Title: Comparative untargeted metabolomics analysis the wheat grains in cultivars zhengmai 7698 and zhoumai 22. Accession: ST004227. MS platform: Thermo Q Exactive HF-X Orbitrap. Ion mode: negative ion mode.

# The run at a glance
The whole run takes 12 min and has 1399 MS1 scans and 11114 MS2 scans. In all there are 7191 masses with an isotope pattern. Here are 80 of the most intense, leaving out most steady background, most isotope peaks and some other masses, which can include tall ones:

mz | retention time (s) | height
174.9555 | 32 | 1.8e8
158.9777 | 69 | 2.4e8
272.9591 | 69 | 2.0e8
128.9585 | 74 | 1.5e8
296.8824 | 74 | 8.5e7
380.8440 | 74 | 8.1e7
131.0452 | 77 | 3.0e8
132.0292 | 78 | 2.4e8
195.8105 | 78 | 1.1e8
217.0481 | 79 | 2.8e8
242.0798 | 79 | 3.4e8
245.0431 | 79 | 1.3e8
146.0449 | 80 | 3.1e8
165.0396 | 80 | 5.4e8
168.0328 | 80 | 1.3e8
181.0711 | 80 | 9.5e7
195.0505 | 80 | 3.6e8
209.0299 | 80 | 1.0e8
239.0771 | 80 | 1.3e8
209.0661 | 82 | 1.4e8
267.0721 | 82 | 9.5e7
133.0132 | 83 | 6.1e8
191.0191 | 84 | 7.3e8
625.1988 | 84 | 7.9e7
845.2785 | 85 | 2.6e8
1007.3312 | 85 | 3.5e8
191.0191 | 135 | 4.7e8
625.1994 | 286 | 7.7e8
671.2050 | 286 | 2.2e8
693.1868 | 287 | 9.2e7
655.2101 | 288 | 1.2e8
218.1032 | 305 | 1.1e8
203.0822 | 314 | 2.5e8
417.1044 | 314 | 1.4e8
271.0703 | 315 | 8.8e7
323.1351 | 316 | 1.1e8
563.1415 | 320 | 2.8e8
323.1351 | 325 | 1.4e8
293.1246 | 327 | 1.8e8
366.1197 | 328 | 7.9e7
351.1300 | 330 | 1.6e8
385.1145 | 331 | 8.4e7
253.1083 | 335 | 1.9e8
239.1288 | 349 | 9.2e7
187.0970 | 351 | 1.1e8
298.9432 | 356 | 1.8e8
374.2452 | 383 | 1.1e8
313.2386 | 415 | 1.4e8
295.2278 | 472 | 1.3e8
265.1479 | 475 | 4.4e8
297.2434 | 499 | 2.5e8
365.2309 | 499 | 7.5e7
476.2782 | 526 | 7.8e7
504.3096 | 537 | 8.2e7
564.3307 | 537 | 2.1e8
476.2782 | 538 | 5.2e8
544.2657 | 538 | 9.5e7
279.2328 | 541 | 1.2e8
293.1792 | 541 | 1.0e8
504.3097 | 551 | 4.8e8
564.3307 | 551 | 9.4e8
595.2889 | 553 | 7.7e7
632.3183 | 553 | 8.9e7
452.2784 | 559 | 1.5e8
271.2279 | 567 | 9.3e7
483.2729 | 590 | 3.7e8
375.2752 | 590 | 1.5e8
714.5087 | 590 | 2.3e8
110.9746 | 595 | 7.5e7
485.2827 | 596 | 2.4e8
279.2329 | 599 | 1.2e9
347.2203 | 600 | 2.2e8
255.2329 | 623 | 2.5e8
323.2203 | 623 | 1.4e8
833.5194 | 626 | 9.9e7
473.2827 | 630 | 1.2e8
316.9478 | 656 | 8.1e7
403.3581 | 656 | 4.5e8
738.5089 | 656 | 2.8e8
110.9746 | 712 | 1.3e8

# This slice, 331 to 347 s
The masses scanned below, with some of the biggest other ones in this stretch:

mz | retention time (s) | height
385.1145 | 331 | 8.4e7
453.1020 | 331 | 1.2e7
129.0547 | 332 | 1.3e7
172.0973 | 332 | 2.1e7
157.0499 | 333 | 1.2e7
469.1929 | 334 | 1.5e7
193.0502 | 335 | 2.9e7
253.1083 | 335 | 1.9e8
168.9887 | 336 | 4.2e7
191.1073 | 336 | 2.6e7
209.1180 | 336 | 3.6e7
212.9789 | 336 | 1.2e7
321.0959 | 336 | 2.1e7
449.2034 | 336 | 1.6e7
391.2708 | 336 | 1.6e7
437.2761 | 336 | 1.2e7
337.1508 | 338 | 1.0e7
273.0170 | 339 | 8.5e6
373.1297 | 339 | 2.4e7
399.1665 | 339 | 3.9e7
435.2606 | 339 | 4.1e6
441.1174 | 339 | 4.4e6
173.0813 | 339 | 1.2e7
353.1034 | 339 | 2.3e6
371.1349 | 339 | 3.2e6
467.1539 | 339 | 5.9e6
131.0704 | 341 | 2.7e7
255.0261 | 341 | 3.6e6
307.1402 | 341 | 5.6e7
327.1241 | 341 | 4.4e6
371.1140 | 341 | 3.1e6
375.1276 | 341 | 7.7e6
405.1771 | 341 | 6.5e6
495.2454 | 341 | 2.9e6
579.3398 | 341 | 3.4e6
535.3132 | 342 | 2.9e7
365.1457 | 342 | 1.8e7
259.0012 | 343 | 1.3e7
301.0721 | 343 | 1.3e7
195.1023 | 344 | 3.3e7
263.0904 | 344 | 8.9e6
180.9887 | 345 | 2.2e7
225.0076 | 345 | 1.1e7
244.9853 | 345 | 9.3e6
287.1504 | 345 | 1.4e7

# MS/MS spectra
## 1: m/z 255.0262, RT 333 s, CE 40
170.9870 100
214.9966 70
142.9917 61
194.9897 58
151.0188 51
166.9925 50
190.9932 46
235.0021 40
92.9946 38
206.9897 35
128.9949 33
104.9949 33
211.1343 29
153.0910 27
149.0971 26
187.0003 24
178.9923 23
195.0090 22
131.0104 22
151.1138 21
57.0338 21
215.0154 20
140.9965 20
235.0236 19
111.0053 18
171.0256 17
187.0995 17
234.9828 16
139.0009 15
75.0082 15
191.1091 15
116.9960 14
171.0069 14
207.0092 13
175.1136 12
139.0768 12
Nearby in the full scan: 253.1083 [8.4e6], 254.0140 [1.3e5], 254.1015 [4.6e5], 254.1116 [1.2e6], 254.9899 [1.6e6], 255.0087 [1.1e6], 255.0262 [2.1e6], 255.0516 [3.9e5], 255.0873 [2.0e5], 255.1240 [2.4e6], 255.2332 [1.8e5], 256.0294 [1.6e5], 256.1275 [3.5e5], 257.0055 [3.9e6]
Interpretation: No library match. No confident formula. The spectrum may be mixed.

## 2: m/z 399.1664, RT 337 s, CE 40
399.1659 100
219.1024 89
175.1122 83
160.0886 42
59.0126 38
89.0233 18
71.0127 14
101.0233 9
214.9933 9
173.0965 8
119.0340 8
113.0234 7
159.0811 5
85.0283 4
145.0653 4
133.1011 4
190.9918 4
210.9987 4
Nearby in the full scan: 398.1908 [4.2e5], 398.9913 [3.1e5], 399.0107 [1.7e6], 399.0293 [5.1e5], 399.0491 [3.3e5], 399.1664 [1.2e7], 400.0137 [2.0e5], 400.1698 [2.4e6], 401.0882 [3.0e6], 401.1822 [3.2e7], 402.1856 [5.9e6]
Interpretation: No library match. No confident formula. Losses from the precursor: C6H12O6 to 219.1024.

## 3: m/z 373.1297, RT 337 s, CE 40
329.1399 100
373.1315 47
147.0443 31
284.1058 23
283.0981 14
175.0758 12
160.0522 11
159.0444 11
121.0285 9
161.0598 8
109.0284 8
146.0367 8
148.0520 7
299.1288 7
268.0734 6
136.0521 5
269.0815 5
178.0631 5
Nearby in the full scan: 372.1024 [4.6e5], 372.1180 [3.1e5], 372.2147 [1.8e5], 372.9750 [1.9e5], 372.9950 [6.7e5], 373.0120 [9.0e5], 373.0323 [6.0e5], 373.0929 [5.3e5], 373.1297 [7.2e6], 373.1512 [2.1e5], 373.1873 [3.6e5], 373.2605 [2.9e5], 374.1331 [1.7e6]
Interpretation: Likely formula C20H22O7 ([M-H]-, ion C20H21O7-).

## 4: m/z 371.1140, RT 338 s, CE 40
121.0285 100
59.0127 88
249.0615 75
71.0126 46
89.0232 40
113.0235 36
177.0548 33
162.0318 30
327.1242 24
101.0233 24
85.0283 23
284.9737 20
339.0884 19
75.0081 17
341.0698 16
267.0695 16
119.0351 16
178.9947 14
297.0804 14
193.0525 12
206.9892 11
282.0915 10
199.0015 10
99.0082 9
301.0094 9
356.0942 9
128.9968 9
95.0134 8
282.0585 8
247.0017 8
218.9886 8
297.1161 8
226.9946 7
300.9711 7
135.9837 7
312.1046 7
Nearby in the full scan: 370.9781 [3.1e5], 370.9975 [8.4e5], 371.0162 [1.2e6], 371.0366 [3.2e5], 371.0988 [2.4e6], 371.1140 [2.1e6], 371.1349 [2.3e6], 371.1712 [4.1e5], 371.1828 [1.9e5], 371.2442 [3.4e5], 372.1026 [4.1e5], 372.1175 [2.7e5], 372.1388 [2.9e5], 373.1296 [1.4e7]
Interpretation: Tentative composition C20H19O7-. This ion alone may not settle the call. Confidence 0.90. The spectrum may be mixed.
Peak assignments: 59.0127 C2H3O2-; 71.0126 C3H3O2-; 75.0081 C2H3O3-; 85.0283 C4H5O2-; 89.0232 C3H5O3-; 95.0134 C5H3O2-; 99.0082 C4H3O3-; 101.0233 C4H5O3-; 113.0235 C5H5O3-; 121.0285 C7H5O2-; 162.0318 C9H6O3-•; 177.0548 C10H9O3-

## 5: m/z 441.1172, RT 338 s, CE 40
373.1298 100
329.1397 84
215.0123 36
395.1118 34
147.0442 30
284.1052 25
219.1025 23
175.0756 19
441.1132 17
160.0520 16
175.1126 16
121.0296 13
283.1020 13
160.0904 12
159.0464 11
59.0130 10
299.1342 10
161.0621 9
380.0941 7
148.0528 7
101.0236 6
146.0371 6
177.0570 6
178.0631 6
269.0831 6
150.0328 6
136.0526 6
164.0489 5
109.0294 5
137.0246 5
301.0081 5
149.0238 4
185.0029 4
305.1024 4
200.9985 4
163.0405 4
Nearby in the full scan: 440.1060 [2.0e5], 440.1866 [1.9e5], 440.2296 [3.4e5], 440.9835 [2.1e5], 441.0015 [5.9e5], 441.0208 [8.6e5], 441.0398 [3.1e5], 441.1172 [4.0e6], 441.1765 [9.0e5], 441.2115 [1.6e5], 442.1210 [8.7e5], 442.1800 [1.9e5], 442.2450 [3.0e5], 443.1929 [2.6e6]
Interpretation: Elutes with scan 3, and together they fit one molecule, C20H22O7, as [M-H]- there and [M-H+HCOONa]- here. Going by this scan only: Ion formula C21H20F3O7-; adduct and structure open. This ion alone may not settle the call.

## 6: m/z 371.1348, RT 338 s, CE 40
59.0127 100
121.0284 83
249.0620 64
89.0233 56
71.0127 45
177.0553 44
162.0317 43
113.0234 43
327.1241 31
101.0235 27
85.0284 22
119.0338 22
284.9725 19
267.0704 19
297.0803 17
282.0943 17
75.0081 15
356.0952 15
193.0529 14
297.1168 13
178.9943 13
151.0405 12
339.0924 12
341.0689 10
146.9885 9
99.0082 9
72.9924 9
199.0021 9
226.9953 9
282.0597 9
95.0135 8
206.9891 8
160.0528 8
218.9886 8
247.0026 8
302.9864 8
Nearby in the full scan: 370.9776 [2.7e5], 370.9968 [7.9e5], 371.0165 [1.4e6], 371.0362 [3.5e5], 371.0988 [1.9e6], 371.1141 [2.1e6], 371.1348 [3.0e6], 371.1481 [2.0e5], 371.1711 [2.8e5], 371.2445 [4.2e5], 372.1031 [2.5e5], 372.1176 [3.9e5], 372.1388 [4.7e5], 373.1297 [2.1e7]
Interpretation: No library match. No confident formula. The spectrum may be mixed.

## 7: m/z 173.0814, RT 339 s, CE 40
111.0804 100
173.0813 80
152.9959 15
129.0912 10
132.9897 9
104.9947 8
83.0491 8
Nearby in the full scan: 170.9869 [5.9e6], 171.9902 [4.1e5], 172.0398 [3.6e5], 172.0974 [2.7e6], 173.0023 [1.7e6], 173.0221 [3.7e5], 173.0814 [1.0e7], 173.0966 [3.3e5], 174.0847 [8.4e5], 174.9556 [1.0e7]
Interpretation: Likely formula C8H14O4 ([M-H]-, ion C8H13O4-). Confidence 0.98.
Ranked candidates for C8H14O4 [M-H]-: 43% Suberic acid, O=C(O)CCCCCCC(=O)O; 57% other
Peak assignments: 83.0491 C5H7O- (loss of C3H6O3); 111.0804 C7H11O- (loss of CH2O3); 129.0912 C7H13O2- (loss of CO2); 173.0813 C8H13O4- precursor

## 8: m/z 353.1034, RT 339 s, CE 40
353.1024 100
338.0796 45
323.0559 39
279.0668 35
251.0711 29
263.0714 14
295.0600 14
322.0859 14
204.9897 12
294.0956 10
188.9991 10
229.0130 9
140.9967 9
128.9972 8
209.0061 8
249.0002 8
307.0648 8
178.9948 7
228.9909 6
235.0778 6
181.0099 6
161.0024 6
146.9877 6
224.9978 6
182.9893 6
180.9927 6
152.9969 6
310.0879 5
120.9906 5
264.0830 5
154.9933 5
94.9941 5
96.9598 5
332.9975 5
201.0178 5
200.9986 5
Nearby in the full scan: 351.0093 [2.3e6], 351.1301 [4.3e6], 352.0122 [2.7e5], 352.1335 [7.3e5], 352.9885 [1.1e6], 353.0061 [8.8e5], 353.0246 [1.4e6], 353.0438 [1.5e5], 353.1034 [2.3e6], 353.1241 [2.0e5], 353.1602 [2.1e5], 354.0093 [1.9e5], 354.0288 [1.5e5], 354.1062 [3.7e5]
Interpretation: Ion formula C20H17O6-; adduct and structure open. The spectrum may be mixed.

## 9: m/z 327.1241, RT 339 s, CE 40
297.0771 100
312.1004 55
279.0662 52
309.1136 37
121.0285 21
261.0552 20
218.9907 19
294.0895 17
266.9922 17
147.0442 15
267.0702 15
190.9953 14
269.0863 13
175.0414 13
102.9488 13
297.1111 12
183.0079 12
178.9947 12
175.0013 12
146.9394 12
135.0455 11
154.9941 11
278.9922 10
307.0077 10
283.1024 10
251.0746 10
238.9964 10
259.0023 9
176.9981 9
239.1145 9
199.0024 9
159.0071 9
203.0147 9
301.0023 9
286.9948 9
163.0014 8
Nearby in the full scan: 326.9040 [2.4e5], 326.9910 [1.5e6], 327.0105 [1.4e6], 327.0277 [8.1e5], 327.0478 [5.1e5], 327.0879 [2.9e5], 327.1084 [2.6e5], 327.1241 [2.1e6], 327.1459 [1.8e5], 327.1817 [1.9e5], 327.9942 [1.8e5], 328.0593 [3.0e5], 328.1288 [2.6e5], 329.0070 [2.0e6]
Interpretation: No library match. Formula candidates: C13H25Cl2N2O3-, score 0.28. The spectrum may be mixed.

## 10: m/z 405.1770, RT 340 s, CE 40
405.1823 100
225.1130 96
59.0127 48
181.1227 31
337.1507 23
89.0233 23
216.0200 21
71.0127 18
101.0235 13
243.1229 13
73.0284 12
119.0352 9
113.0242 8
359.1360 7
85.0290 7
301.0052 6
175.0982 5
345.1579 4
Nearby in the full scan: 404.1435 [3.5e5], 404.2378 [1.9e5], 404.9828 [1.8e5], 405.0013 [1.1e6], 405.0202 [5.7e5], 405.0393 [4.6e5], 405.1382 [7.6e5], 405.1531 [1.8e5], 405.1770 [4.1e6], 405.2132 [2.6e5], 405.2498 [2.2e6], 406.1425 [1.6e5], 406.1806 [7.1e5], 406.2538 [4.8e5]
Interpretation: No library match. No confident formula. Losses from the precursor: C6H12O6 to 225.1130. The spectrum may be mixed.

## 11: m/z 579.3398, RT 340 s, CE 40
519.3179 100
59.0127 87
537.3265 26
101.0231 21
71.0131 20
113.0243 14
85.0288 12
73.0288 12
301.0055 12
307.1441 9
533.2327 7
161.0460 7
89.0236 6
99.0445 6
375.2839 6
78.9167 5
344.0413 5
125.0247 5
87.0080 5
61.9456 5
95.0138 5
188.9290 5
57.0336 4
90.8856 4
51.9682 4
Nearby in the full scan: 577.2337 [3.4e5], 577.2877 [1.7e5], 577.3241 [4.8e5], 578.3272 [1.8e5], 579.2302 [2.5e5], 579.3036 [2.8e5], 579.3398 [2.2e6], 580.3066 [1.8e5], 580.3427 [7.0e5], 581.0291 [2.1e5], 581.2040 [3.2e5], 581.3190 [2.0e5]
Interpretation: Ion formula C28H51O12-; adduct and structure open. Confidence 0.99.
Peak assignments: 57.0336 C3H5O-; 59.0127 C2H3O2-; 71.0131 C3H3O2-; 73.0288 C3H5O2-; 85.0288 C4H5O2-; 87.0080 C3H3O3-; 89.0236 C3H5O3-; 95.0138 C5H3O2-; 99.0445 C5H7O2-; 101.0231 C4H5O3-; 113.0243 C5H5O3-; 537.3265 C26H49O11- (loss of C2H2O)

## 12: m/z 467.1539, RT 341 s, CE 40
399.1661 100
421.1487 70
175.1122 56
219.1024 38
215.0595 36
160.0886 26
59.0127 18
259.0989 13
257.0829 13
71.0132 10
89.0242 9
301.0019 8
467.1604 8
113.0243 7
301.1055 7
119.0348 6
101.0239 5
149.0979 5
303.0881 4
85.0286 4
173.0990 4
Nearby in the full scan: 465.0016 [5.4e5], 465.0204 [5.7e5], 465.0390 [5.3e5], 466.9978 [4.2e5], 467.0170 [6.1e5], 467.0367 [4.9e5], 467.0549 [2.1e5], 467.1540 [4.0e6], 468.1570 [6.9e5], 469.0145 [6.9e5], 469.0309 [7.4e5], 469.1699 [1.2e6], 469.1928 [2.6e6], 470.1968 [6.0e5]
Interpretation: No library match. No confident formula.

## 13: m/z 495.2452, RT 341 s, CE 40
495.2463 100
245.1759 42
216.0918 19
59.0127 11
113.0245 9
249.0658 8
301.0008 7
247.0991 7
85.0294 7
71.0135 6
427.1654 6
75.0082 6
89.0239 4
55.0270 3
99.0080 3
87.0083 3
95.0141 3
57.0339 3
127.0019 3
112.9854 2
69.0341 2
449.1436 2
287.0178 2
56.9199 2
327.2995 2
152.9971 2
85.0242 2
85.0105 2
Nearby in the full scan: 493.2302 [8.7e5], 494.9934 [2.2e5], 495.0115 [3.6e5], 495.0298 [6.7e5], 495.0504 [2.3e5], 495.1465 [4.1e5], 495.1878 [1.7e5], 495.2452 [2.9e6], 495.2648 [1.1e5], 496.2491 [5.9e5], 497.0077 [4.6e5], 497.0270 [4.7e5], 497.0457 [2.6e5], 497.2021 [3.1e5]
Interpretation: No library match. No confident formula.

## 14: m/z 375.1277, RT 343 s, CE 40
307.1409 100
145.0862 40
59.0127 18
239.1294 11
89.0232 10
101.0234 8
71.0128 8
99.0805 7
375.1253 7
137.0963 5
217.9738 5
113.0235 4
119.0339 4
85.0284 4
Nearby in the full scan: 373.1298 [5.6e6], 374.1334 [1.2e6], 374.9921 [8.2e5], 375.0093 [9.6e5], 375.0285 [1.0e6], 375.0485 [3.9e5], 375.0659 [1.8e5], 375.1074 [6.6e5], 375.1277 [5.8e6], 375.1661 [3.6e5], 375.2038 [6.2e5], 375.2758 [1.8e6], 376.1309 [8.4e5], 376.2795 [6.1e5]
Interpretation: Tentative composition C14H24NaO10-. This ion alone may not settle the call. The spectrum may be mixed.

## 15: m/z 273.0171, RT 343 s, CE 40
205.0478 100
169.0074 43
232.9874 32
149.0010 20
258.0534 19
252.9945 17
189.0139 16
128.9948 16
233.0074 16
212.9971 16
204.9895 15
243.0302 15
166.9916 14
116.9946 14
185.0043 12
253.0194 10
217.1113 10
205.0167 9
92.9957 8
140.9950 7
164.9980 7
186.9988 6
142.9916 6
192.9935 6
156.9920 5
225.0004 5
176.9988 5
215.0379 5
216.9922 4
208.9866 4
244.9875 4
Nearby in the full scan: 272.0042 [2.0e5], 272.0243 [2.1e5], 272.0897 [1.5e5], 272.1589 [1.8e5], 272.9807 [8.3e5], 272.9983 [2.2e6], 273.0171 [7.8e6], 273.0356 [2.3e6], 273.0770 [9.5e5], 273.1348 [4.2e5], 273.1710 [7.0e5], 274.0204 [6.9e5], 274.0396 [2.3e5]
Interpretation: Tentative composition C11H10ClO6-. This ion alone may not settle the call.

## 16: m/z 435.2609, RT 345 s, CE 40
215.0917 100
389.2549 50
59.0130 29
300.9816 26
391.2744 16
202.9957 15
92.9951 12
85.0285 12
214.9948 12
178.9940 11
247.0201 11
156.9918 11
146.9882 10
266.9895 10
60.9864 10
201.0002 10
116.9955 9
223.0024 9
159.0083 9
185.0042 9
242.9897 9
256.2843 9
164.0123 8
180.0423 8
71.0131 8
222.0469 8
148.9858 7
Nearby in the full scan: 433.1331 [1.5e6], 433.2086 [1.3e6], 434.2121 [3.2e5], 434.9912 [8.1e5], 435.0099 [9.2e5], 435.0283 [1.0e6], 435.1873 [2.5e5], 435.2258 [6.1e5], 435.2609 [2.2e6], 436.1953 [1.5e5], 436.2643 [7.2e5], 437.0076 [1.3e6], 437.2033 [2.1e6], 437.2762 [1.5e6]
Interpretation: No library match. No confident formula. The spectrum may be mixed.

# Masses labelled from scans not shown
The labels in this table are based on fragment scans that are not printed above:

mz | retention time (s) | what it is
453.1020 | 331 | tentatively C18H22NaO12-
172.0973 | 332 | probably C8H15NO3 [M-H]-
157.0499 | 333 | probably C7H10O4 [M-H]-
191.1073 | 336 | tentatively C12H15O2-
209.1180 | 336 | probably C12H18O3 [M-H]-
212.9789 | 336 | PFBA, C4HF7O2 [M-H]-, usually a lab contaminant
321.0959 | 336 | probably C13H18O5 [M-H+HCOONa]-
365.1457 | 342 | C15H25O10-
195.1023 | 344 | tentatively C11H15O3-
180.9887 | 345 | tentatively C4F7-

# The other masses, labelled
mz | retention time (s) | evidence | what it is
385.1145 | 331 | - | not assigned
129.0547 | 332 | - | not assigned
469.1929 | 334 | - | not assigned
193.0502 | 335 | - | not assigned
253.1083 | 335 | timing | probably [M-H]- of the molecule that gives 321.0959 (C13H18O5)
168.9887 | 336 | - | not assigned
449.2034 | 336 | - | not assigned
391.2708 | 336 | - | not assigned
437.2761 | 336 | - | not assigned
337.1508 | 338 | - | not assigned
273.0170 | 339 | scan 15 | tentatively C11H10ClO6-
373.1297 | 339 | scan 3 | probably C20H22O7 [M-H]-
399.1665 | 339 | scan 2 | not assigned
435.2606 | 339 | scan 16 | not assigned
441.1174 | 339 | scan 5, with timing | probably C21H20F3O7-, though it may just be [M-H+HCOONa]- of the molecule that gives 373.1297 (C20H22O7)
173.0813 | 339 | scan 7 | probably C8H14O4 [M-H]-
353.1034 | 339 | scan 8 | probably C20H17O6- (the spectrum may be mixed)
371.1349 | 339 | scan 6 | not assigned
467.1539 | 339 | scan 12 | not assigned
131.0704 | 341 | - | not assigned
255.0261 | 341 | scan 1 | not assigned
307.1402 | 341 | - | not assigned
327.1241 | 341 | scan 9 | not assigned
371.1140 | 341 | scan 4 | tentatively C20H19O7- (the spectrum may be mixed)
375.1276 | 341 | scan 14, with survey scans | probably an isotope peak of 373.1297, and not the ion that its scan alone suggests
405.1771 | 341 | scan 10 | not assigned
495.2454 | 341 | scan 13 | not assigned
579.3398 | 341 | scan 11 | C28H51O12-
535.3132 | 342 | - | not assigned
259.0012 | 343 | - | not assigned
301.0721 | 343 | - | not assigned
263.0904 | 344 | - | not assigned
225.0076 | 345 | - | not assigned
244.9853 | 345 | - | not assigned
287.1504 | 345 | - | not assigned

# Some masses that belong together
- At 336 s, 2 masses probably come from one molecule, C13H18O5: 321.0959 [M-H+HCOONa]- and 253.1083 [M-H]-.